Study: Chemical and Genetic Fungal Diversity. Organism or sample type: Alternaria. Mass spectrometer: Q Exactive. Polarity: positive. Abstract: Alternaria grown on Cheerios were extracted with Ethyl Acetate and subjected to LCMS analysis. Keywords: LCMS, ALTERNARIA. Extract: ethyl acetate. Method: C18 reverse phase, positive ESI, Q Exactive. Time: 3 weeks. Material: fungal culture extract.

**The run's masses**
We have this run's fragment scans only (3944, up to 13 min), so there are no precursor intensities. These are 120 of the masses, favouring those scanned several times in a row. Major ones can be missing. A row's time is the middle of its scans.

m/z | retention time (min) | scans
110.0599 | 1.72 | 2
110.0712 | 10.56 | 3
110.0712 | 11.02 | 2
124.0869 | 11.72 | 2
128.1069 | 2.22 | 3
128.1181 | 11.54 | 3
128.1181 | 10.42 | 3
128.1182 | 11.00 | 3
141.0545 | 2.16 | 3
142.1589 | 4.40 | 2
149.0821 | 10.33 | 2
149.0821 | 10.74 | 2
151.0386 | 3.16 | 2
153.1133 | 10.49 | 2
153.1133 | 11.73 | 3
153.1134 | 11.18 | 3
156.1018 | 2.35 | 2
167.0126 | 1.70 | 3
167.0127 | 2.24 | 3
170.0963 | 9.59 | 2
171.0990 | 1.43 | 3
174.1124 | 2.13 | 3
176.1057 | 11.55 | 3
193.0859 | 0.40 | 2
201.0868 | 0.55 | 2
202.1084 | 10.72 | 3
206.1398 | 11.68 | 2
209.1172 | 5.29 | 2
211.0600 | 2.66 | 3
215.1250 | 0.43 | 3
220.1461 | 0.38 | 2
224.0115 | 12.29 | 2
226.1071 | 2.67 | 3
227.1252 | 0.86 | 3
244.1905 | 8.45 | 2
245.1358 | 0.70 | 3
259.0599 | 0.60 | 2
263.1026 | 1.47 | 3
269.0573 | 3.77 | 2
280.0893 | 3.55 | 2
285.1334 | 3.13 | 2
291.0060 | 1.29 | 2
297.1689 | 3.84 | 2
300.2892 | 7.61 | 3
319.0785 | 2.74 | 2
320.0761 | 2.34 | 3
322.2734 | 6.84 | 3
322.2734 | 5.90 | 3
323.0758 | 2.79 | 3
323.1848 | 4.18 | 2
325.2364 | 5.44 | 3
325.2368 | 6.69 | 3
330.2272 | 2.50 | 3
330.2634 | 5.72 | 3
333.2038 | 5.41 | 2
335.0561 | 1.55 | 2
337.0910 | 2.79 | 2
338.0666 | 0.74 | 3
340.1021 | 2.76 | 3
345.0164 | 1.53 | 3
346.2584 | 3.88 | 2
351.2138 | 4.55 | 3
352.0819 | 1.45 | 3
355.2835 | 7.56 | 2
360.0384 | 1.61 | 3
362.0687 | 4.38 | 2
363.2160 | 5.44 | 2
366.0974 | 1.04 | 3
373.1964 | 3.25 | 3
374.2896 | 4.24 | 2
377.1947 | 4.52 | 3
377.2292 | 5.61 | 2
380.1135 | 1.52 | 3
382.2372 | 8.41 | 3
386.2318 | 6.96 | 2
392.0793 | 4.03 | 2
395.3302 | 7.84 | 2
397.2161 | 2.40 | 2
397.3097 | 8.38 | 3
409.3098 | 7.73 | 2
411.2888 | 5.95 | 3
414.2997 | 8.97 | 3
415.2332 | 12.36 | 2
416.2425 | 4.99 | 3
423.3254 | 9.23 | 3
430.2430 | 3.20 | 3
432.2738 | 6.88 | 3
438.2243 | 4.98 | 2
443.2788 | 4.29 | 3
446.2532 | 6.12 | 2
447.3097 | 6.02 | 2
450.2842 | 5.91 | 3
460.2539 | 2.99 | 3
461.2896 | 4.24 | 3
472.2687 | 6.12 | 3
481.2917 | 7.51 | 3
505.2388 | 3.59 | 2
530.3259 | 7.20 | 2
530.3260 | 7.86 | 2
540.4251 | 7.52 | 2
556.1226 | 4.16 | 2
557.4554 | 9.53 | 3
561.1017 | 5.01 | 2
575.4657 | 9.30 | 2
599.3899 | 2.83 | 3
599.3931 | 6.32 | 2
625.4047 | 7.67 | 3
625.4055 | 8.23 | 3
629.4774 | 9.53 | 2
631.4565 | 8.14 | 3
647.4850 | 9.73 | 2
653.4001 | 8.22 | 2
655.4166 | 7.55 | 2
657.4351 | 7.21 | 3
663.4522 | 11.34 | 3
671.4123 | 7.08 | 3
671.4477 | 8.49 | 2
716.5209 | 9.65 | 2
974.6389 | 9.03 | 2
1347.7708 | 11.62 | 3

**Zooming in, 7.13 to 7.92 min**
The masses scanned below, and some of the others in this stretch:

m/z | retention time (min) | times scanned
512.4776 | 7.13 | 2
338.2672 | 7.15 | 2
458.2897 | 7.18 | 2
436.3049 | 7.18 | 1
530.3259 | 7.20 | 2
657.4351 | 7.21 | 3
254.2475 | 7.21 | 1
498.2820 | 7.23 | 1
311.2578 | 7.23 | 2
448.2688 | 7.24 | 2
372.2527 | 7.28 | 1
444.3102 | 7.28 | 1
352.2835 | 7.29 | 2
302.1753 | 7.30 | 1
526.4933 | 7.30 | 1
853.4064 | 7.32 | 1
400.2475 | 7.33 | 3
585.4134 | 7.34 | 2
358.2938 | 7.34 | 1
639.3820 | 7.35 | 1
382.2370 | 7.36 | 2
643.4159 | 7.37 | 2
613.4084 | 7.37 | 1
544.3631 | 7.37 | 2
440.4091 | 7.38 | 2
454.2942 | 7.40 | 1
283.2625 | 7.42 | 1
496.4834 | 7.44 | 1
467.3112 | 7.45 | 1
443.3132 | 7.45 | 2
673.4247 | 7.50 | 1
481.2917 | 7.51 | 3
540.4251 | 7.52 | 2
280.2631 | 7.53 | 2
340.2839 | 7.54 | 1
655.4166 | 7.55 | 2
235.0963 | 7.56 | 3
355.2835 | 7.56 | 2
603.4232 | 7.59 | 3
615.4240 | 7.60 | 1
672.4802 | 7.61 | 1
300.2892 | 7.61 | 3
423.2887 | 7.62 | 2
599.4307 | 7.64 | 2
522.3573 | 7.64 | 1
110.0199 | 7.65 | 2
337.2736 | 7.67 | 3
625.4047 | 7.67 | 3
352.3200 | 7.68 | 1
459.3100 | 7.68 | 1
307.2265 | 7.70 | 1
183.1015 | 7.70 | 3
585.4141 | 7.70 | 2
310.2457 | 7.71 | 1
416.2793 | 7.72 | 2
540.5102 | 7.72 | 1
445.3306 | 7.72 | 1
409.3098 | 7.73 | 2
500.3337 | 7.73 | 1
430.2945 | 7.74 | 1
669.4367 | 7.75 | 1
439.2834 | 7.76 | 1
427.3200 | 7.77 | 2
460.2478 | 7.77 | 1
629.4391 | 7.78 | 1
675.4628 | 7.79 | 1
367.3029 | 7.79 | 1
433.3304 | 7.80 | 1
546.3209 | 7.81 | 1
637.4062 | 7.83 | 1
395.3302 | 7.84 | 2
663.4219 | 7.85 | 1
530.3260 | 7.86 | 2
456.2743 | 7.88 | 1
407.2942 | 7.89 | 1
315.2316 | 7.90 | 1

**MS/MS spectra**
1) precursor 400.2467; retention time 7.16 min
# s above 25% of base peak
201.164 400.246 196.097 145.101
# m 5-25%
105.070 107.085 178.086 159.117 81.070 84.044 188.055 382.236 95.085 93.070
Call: C24H33NO4, [M+H]+: Altersetin or an isomer (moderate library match). CC=CC=CC1C=CC2CC(C)CCC2C1(C)C(O)=C1C(=O)C(C(C)O)N=C1O The isomer CC=CC=CC1C=CC2CC(C)CCC2C1(C)C(=O)c1c(O)[nH]c(C(C)O)c1O fits about as well. Class: Organoheterocyclic compounds / Pyrrolines.
Fragment ions:
  400.246 C24H34NO4+ (precursor)
  382.236 C24H32NO3+ (H2O lost)
  201.164 C15H21+ (C9H13NO4 lost)
  196.097 C10H14NO3+
  178.086 C10H12NO2+
  159.117 C12H15+
  145.101 C11H13+
  107.085 C8H11+
  105.070 C8H9+
  95.085 C7H11+
  93.070 C7H9+
  84.044 C4H6NO+
  81.070 C6H9+

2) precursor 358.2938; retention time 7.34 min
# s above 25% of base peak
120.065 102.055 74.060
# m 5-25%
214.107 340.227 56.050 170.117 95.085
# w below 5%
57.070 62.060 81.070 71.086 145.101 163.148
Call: Formula C20H39NO4, ion [M+H]+. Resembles Thr-C16:0 (CCCCCCCCCCCCCCCC(=O)NC(C(=O)O)C(C)O) but not peak for peak; possibly an isomer. Could also be CCCCCCCCCCCCCCCC(=O)NC(CCO)C(=O)O.
Fragment ions:
  120.065 C4H10NO3+
  102.055 C4H8NO2+
  95.085 C7H11+
  81.070 C6H9+
  74.060 C3H8NO+
  71.086 C5H11+
  57.070 C4H9+
  56.050 C3H6N+

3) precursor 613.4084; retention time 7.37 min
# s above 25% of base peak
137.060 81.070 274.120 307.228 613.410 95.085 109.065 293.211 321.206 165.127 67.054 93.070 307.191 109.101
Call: Ion formula C37H57O7+; adduct and structure open. Confidence 0.96.
Fragment ions:
  613.410 C37H57O7+ (precursor)
  321.206 C19H29O4+
  307.191 C18H27O4+
  293.211 C18H29O3+
  274.120 C16H18O4+•
  165.127 C11H17O+
  137.060 C8H9O2+
  109.101 C8H13+
  109.065 C7H9O+
  95.085 C7H11+
  93.070 C7H9+
  81.070 C6H9+
  67.054 C5H7+

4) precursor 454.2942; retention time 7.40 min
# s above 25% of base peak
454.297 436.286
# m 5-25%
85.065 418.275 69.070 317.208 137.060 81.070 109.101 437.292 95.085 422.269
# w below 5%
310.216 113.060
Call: Tentative composition C28H40NO4+. Another ion of the same compound would help confirm this. Confidence 0.82.
Fragment ions:
  454.297 C28H40NO4+ (precursor)
  436.286 C28H38NO3+ (H2O lost)
  422.269 C27H36NO3+ (CH4O lost)
  310.216 C21H28NO+ (C7H12O3 lost)
  137.060 C8H9O2+
  113.060 C6H9O2+
  109.101 C8H13+
  95.085 C7H11+
  85.065 C5H9O+
  81.070 C6H9+
  69.070 C5H9+

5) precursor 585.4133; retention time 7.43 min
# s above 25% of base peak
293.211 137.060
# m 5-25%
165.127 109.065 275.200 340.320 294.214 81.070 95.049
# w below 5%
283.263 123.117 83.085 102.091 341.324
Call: Ion formula C36H57O6+; adduct and structure open. Confidence 0.96.
Fragment ions:
  293.211 C18H29O3+
  283.263 C18H35O2+
  275.200 C18H27O2+
  165.127 C11H17O+
  137.060 C8H9O2+
  123.117 C9H15+
  109.065 C7H9O+
  95.049 C6H7O+
  81.070 C6H9+

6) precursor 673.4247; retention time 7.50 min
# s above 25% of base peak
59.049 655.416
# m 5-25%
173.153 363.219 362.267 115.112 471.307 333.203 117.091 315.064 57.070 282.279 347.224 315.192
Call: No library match. No formula scored well. Precursor loses H2O to 655.416. Small ions: 173.153 C10H21O2+, 117.091 C6H13O2+, 115.112 C7H15O+, 59.049 C3H7O+, 57.070 C4H9+.

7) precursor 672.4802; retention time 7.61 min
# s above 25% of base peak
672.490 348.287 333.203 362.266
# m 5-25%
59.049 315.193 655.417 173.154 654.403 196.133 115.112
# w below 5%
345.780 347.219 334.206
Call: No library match. Ranked ion formulas (unconfirmed): C38H67NNaO7+ 0.11. Small ions: 173.154 C10H21O2+, 115.112 C7H15O+, 59.049 C3H7O+.

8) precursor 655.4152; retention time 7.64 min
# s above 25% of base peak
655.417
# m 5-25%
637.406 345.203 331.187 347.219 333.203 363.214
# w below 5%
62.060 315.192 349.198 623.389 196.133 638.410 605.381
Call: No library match. No formula scored well. Precursor loses H2O to 637.406, CH4O to 623.389. Small ions: 62.060 C2H8NO+.

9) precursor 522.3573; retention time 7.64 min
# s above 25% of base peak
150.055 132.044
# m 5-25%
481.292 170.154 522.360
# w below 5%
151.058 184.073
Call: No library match. Ranked ion formulas (unconfirmed): C33H48NO4+ 0.58. If C33H48NO4+: fragments: 170.154 C10H20NO+, 150.055 C8H8NO2+, 132.044 C8H6NO+.

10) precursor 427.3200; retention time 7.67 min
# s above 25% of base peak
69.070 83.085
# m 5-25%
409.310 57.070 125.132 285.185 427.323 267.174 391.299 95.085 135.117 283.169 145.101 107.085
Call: Ion formula C28H43O3+; adduct and structure open. Confidence 1.00.
Fragment ions:
  427.323 C28H43O3+ (precursor)
  409.310 C28H41O2+ (H2O lost)
  391.299 C28H39O+ (2 H2O lost)
  285.185 C19H25O2+ (C9H18O lost)
  283.169 C19H23O2+ (C9H20O lost)
  267.174 C19H23O+ (C9H20O2 lost)
  145.101 C11H13+
  135.117 C10H15+
  125.132 C9H17+
  107.085 C8H11+
  95.085 C7H11+
  83.085 C6H11+
  69.070 C5H9+
  57.070 C4H9+

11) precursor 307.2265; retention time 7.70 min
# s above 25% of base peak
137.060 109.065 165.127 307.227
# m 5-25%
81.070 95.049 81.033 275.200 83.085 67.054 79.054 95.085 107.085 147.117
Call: Ion formula C19H31O3+; adduct and structure open. Confidence 1.00.
Fragment ions:
  307.227 C19H31O3+ (precursor)
  275.200 C18H27O2+ (CH4O lost)
  165.127 C11H17O+ (C8H14O2 lost)
  147.117 C11H15+ (C8H16O3 lost)
  137.060 C8H9O2+ (C11H22O lost)
  109.065 C7H9O+ (C12H22O2 lost)
  107.085 C8H11+
  95.085 C7H11+
  95.049 C6H7O+
  83.085 C6H11+
  81.070 C6H9+
  81.033 C5H5O+
  79.054 C6H7+
  67.054 C5H7+

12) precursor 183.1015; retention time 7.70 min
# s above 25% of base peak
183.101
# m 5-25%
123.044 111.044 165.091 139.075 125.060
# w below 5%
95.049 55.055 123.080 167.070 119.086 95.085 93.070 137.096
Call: Ion formula C10H15O3+; adduct and structure open. Confidence 1.00.
Fragment ions:
  183.101 C10H15O3+ (precursor)
  167.070 C9H11O3+ (CH4 lost)
  165.091 C10H13O2+ (H2O lost)
  139.075 C8H11O2+ (C2H4O lost)
  137.096 C9H13O+ (CH2O2 lost)
  125.060 C7H9O2+ (C3H6O lost)
  123.080 C8H11O+ (C2H4O2 lost)
  123.044 C7H7O2+ (C3H8O lost)
  119.086 C9H11+ (CH2O2 + H2O lost)
  111.044 C6H7O2+ (C4H8O lost)
  95.085 C7H11+ (C3H4O3 lost)
  95.049 C6H7O+ (C4H8O2 lost)
  93.070 C7H9+ (C3H6O3 lost)
  55.055 C4H7+ (C6H8O3 lost)

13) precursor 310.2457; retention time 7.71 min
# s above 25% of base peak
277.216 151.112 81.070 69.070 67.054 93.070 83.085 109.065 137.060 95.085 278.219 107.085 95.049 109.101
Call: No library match. No formula scored well. Small ions: 109.101 C8H13+, 109.065 C7H9O+, 107.085 C8H11+, 95.085 C7H11+, 95.049 C6H7O+, 93.070 C7H9+, 83.085 C6H11+, 81.070 C6H9+, 69.070 C5H9+, 67.054 C5H7+.

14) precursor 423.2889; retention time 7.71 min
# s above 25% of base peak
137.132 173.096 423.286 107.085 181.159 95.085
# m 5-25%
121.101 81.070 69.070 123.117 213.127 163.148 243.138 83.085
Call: Tentative composition C28H39O3+. Confidence 0.81.
Fragment ions:
  423.286 C28H39O3+ (precursor)
  243.138 C16H19O2+ (C12H20O lost)
  213.127 C15H17O+
  181.159 C12H21O+
  173.096 C12H13O+
  163.148 C12H19+
  137.132 C10H17+
  123.117 C9H15+
  107.085 C8H11+
  95.085 C7H11+
  83.085 C6H11+
  81.070 C6H9+
  69.070 C5H9+

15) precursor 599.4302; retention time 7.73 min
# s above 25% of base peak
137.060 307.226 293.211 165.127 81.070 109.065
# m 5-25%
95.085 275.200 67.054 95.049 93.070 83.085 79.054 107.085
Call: Ion formula C37H59O6+; adduct and structure open. Another ion of the same compound would help confirm this. Confidence 0.92.
Fragment ions:
  307.226 C19H31O3+
  293.211 C18H29O3+
  275.200 C18H27O2+
  165.127 C11H17O+
  137.060 C8H9O2+
  109.065 C7H9O+
  107.085 C8H11+
  95.085 C7H11+
  95.049 C6H7O+
  93.070 C7H9+
  83.085 C6H11+
  81.070 C6H9+
  79.054 C6H7+
  67.054 C5H7+

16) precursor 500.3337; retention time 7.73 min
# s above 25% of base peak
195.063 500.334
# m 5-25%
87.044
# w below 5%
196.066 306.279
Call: Tentative composition C28H47NNaO5+. Another ion of the same compound would help confirm this. Confidence 0.69.
Fragment ions:
  500.334 C28H47NNaO5+ (precursor)
  195.063 C8H12NaO4+
  87.044 C4H7O2+

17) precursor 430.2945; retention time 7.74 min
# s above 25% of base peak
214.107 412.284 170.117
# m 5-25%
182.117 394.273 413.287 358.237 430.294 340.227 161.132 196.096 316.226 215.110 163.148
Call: C26H39NO4, [M+H]+, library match (level 2). SMILES CCC(C)c1c(O)c(C(=O)C2C3C(C)CC(C)CC3C=CC2C2(C)OC2C)c(O)n1C.
Fragment ions:
  430.294 C26H40NO4+ (precursor)
  412.284 C26H38NO3+ (H2O lost)
  394.273 C26H36NO2+ (2 H2O lost)
  358.237 C22H32NO3+ (piece *C1C=CC2CC(C)CC(C)C2C1C(=O)c1c(O)c(C(C)CC)n(C)c1O)
  340.227 C22H30NO2+ (C4H10O2 lost)
  316.226 C20H30NO2+ (C6H10O2 lost)
  214.107 C10H16NO4+
  196.096 C10H14NO3+ (piece *C(=O)c1c(O)c(C(C)CC)n(C)c1O)
  182.117 C10H16NO2+
  170.117 C9H16NO2+ (piece *c1c(O)c(C(C)CC)n(C)c1O)
  163.148 C12H19+
  161.132 C12H17+

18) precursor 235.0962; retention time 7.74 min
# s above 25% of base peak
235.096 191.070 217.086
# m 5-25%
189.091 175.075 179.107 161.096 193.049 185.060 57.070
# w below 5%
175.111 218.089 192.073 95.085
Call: Ion formula C13H15O4+; adduct and structure open. Confidence 1.00.
Fragment ions:
  235.096 C13H15O4+ (precursor)
  217.086 C13H13O3+ (H2O lost)
  193.049 C10H9O4+ (C3H6 lost)
  191.070 C11H11O3+ (C2H4O lost)
  189.091 C12H13O2+ (CH2O2 lost)
  185.060 C12H9O2+
  179.107 C11H15O2+ (C2O2 lost)
  175.075 C11H11O2+ (C2H4O2 lost)
  161.096 C11H13O+ (C2H2O3 lost)
  95.085 C7H11+ (C6H4O4 lost)
  57.070 C4H9+ (C9H6O4 lost)

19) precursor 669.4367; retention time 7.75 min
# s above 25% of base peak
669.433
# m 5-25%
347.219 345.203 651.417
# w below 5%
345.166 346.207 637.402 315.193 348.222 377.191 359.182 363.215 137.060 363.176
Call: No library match. No formula scored well.

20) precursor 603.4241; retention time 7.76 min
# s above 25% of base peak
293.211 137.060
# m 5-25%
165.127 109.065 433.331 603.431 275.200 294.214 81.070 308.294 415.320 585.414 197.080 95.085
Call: Tentative composition C36H59O7+. Confidence 0.77.
Fragment ions:
  603.431 C36H59O7+ (precursor)
  585.414 C36H57O6+ (H2O lost)
  433.331 C27H45O4+ (C9H14O3 lost)
  415.320 C27H43O3+ (C9H16O4 lost)
  293.211 C18H29O3+
  275.200 C18H27O2+
  197.080 C10H13O4+
  165.127 C11H17O+
  137.060 C8H9O2+
  109.065 C7H9O+
  95.085 C7H11+
  81.070 C6H9+

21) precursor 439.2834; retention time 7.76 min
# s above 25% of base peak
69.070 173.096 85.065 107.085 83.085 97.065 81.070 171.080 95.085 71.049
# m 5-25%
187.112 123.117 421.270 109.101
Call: Ion formula C28H39O4+; adduct and structure open. Confidence 0.99.
Fragment ions:
  187.112 C13H15O+
  173.096 C12H13O+
  171.080 C12H11O+
  123.117 C9H15+
  109.101 C8H13+
  107.085 C8H11+
  97.065 C6H9O+
  95.085 C7H11+
  85.065 C5H9O+
  83.085 C6H11+
  81.070 C6H9+
  71.049 C4H7O+
  69.070 C5H9+
Ranked candidates for C28H40O5 [M+H-H2O]+:
  CC(C)C(C)C=CC(C)C1CCC2(OO)C3=CC(=O)C4=CC(=O)CCC4(C)C3(O)CCC12C 0.11
  something else 0.89

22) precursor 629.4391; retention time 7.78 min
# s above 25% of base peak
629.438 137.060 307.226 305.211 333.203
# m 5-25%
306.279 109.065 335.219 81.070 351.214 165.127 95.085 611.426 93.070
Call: Ion C36H62NaO7+, likely [M+Na]+ of C36H62O7; structure open. This scan alone may not settle the call. Confidence 0.73.
Fragment ions:
  629.438 C36H62NaO7+ (precursor)
  611.426 C36H60NaO6+ (H2O lost)
  351.214 C18H32NaO5+
  335.219 C18H32NaO4+
  333.203 C18H30NaO4+
  307.226 C19H31O3+
  305.211 C19H29O3+
  165.127 C11H17O+
  137.060 C8H9O2+
  109.065 C7H9O+
  95.085 C7H11+
  93.070 C7H9+
  81.070 C6H9+

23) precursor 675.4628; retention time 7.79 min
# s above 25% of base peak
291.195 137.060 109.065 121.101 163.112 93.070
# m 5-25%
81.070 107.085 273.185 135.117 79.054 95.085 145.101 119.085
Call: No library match. Ranked ion formulas (unconfirmed): C43H63O6+ 0.10. Small ions: 163.112 C11H15O+, 145.101 C11H13+, 135.117 C10H15+, 119.085 C9H11+, 109.065 C7H9O+, 107.085 C8H11+, 95.085 C7H11+, 93.070 C7H9+, 81.070 C6H9+, 79.054 C6H7+.

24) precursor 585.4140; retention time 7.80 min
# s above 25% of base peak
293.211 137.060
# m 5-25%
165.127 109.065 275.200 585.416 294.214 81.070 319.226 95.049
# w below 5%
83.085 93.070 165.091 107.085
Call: Ion formula C36H57O6+; adduct and structure open. Confidence 0.96.
Fragment ions:
  585.416 C36H57O6+ (precursor)
  319.226 C20H31O3+
  293.211 C18H29O3+
  275.200 C18H27O2+
  165.127 C11H17O+
  165.091 C10H13O2+
  137.060 C8H9O2+
  109.065 C7H9O+
  95.049 C6H7O+
  93.070 C7H9+
  83.085 C6H11+
  81.070 C6H9+

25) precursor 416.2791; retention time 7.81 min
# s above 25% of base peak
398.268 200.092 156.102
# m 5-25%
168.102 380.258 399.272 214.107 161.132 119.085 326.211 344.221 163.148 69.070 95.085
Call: Level 3: related to the [M+H]+ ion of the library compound, CCC(C)c1c(O)c(C(=O)C2C3C(C)CC(C)CC3C=CC2C2(C)OC2C)c(O)n1C, with -CH2 (-14.0157 Da). Ion C25H38NO4+, neutral C25H37NO4. Likely change: one CH2 fewer (demethylated form or lower homolog). The scaffold is a hypothesis.
Fragment ions:
  398.268 C25H36NO3+ (H2O lost)
  380.258 C25H34NO2+ (2 H2O lost)
  344.221 C21H30NO3+ (C4H8O lost)
  326.211 C21H28NO2+ (C4H10O2 lost)
  214.107 C10H16NO4+
  200.092 C9H14NO4+
  168.102 C9H14NO2+
  163.148 C12H19+
  161.132 C12H17+
  156.102 C8H14NO2+
  119.085 C9H11+
  95.085 C7H11+
  69.070 C5H9+

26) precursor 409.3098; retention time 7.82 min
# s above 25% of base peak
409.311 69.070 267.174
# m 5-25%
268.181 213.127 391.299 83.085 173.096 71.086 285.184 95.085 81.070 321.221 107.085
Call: Tentative composition C28H41O2+. Confidence 0.81.
Fragment ions:
  409.311 C28H41O2+ (precursor)
  391.299 C28H39O+ (H2O lost)
  321.221 C23H29O+ (C5H12O lost)
  285.184 C19H25O2+ (C9H16 lost)
  268.181 C19H24O+•
  267.174 C19H23O+ (C9H18O lost)
  213.127 C15H17O+ (C13H24O lost)
  173.096 C12H13O+
  107.085 C8H11+
  95.085 C7H11+
  83.085 C6H11+
  81.070 C6H9+
  71.086 C5H11+
  69.070 C5H9+

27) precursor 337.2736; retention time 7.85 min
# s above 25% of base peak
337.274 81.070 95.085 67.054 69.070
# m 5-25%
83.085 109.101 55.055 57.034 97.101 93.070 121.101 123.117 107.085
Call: Ion formula C21H37O3+; adduct and structure open. Confidence 1.00.
Fragment ions:
  337.274 C21H37O3+ (precursor)
  123.117 C9H15+
  109.101 C8H13+
  107.085 C8H11+
  97.101 C7H13+
  95.085 C7H11+
  93.070 C7H9+
  83.085 C6H11+
  81.070 C6H9+
  69.070 C5H9+
  67.054 C5H7+
  57.034 C3H5O+
  55.055 C4H7+

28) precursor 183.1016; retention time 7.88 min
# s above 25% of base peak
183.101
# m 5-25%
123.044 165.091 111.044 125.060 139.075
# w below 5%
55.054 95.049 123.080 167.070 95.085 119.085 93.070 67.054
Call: Ion C10H15O3+, likely [M+H]+ of C10H14O3; structure open. Confidence 0.86.
Fragment ions:
  183.101 C10H15O3+ (precursor)
  167.070 C9H11O3+ (CH4 lost)
  165.091 C10H13O2+ (H2O lost)
  139.075 C8H11O2+ (C2H4O lost)
  125.060 C7H9O2+ (C3H6O lost)
  123.080 C8H11O+ (C2H4O2 lost)
  123.044 C7H7O2+ (C3H8O lost)
  119.085 C9H11+ (CH2O2 + H2O lost)
  111.044 C6H7O2+ (C4H8O lost)
  95.085 C7H11+ (C3H4O3 lost)
  95.049 C6H7O+ (C4H8O2 lost)
  93.070 C7H9+ (C3H6O3 lost)
  67.054 C5H7+ (C5H8O3 lost)
  55.054 C4H7+ (C6H8O3 lost)

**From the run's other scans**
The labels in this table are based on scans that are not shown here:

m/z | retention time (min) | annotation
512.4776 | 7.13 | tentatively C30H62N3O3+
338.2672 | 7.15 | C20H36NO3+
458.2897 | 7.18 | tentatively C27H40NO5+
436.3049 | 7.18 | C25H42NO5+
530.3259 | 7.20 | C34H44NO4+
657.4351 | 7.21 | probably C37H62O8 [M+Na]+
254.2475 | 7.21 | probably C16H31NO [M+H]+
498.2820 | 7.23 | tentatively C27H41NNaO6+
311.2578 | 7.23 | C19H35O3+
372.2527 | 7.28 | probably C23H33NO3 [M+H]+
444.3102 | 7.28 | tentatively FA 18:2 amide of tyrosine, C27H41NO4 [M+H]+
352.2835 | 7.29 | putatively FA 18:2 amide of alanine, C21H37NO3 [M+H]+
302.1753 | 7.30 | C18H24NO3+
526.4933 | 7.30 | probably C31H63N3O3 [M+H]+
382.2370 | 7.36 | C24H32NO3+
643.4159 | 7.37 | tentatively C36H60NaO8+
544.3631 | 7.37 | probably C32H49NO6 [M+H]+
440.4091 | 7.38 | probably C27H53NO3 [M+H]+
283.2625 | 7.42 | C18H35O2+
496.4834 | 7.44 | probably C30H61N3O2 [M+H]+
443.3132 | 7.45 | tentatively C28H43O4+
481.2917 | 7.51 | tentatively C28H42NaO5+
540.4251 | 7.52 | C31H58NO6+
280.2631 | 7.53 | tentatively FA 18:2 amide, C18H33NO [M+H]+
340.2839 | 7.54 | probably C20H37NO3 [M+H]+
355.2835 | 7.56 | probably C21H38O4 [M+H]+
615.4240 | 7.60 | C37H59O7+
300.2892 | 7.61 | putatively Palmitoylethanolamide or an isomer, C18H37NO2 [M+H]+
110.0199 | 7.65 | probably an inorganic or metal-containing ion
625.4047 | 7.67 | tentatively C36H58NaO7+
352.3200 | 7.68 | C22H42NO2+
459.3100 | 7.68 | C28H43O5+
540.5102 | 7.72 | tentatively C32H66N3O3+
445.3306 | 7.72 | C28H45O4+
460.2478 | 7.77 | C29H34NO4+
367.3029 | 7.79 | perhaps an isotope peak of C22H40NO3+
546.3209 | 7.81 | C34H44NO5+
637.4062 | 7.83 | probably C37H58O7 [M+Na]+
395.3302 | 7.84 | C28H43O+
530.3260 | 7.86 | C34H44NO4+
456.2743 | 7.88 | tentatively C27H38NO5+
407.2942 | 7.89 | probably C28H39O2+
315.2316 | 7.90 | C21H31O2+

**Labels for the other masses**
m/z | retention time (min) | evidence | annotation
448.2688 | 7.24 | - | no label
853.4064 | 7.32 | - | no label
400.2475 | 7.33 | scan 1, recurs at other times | tentatively Altersetin or an isomer, C24H33NO4 [M+H]+ (perhaps background, or a peak's tail)
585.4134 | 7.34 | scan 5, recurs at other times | C36H57O6+ (perhaps background, or a peak's tail)
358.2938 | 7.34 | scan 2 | tentatively Thr-C16:0 or an isomer, C20H39NO4 [M+H]+
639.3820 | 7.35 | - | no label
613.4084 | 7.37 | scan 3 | C37H57O7+
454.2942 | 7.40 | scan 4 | tentatively C28H40NO4+
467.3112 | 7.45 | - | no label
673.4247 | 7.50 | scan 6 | no label
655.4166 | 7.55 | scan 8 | no label
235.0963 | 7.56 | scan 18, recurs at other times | C13H15O4+ (perhaps background, or a peak's tail)
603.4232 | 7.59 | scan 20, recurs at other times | tentatively C36H59O7+ (perhaps background, or a peak's tail)
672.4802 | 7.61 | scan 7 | no label
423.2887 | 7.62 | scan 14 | tentatively C28H39O3+
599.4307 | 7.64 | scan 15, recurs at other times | probably C37H59O6+ (perhaps background, or a peak's tail)
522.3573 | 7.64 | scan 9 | no label
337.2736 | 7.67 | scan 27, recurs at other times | C21H37O3+ (perhaps background, or a peak's tail)
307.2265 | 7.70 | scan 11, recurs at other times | C19H31O3+ (perhaps background, or a peak's tail)
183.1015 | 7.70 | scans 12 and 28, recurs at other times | probably C10H14O3 [M+H]+ (perhaps background, or a peak's tail)
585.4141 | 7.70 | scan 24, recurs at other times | C36H57O6+ (perhaps background, or a peak's tail)
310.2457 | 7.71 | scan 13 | no label
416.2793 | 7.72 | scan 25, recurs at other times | probably C25H37NO4 [M+H]+ (perhaps background, or a peak's tail)
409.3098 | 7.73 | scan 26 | tentatively C28H41O2+
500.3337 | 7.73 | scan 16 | tentatively C28H47NNaO5+
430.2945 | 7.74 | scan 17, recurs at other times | putatively CCC(C)c1c(O)c(C(=O)C2C3C(C)CC(C)CC3C=CC2C2(C)OC2C)c(O)n1C, C26H39NO4 [M+H]+ (perhaps background, or a peak's tail)
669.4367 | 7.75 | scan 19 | no label
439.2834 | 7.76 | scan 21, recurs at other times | C28H39O4+ (perhaps background, or a peak's tail)
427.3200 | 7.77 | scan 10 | C28H43O3+
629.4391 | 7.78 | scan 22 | probably C36H62O7 [M+Na]+
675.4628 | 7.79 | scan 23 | no label
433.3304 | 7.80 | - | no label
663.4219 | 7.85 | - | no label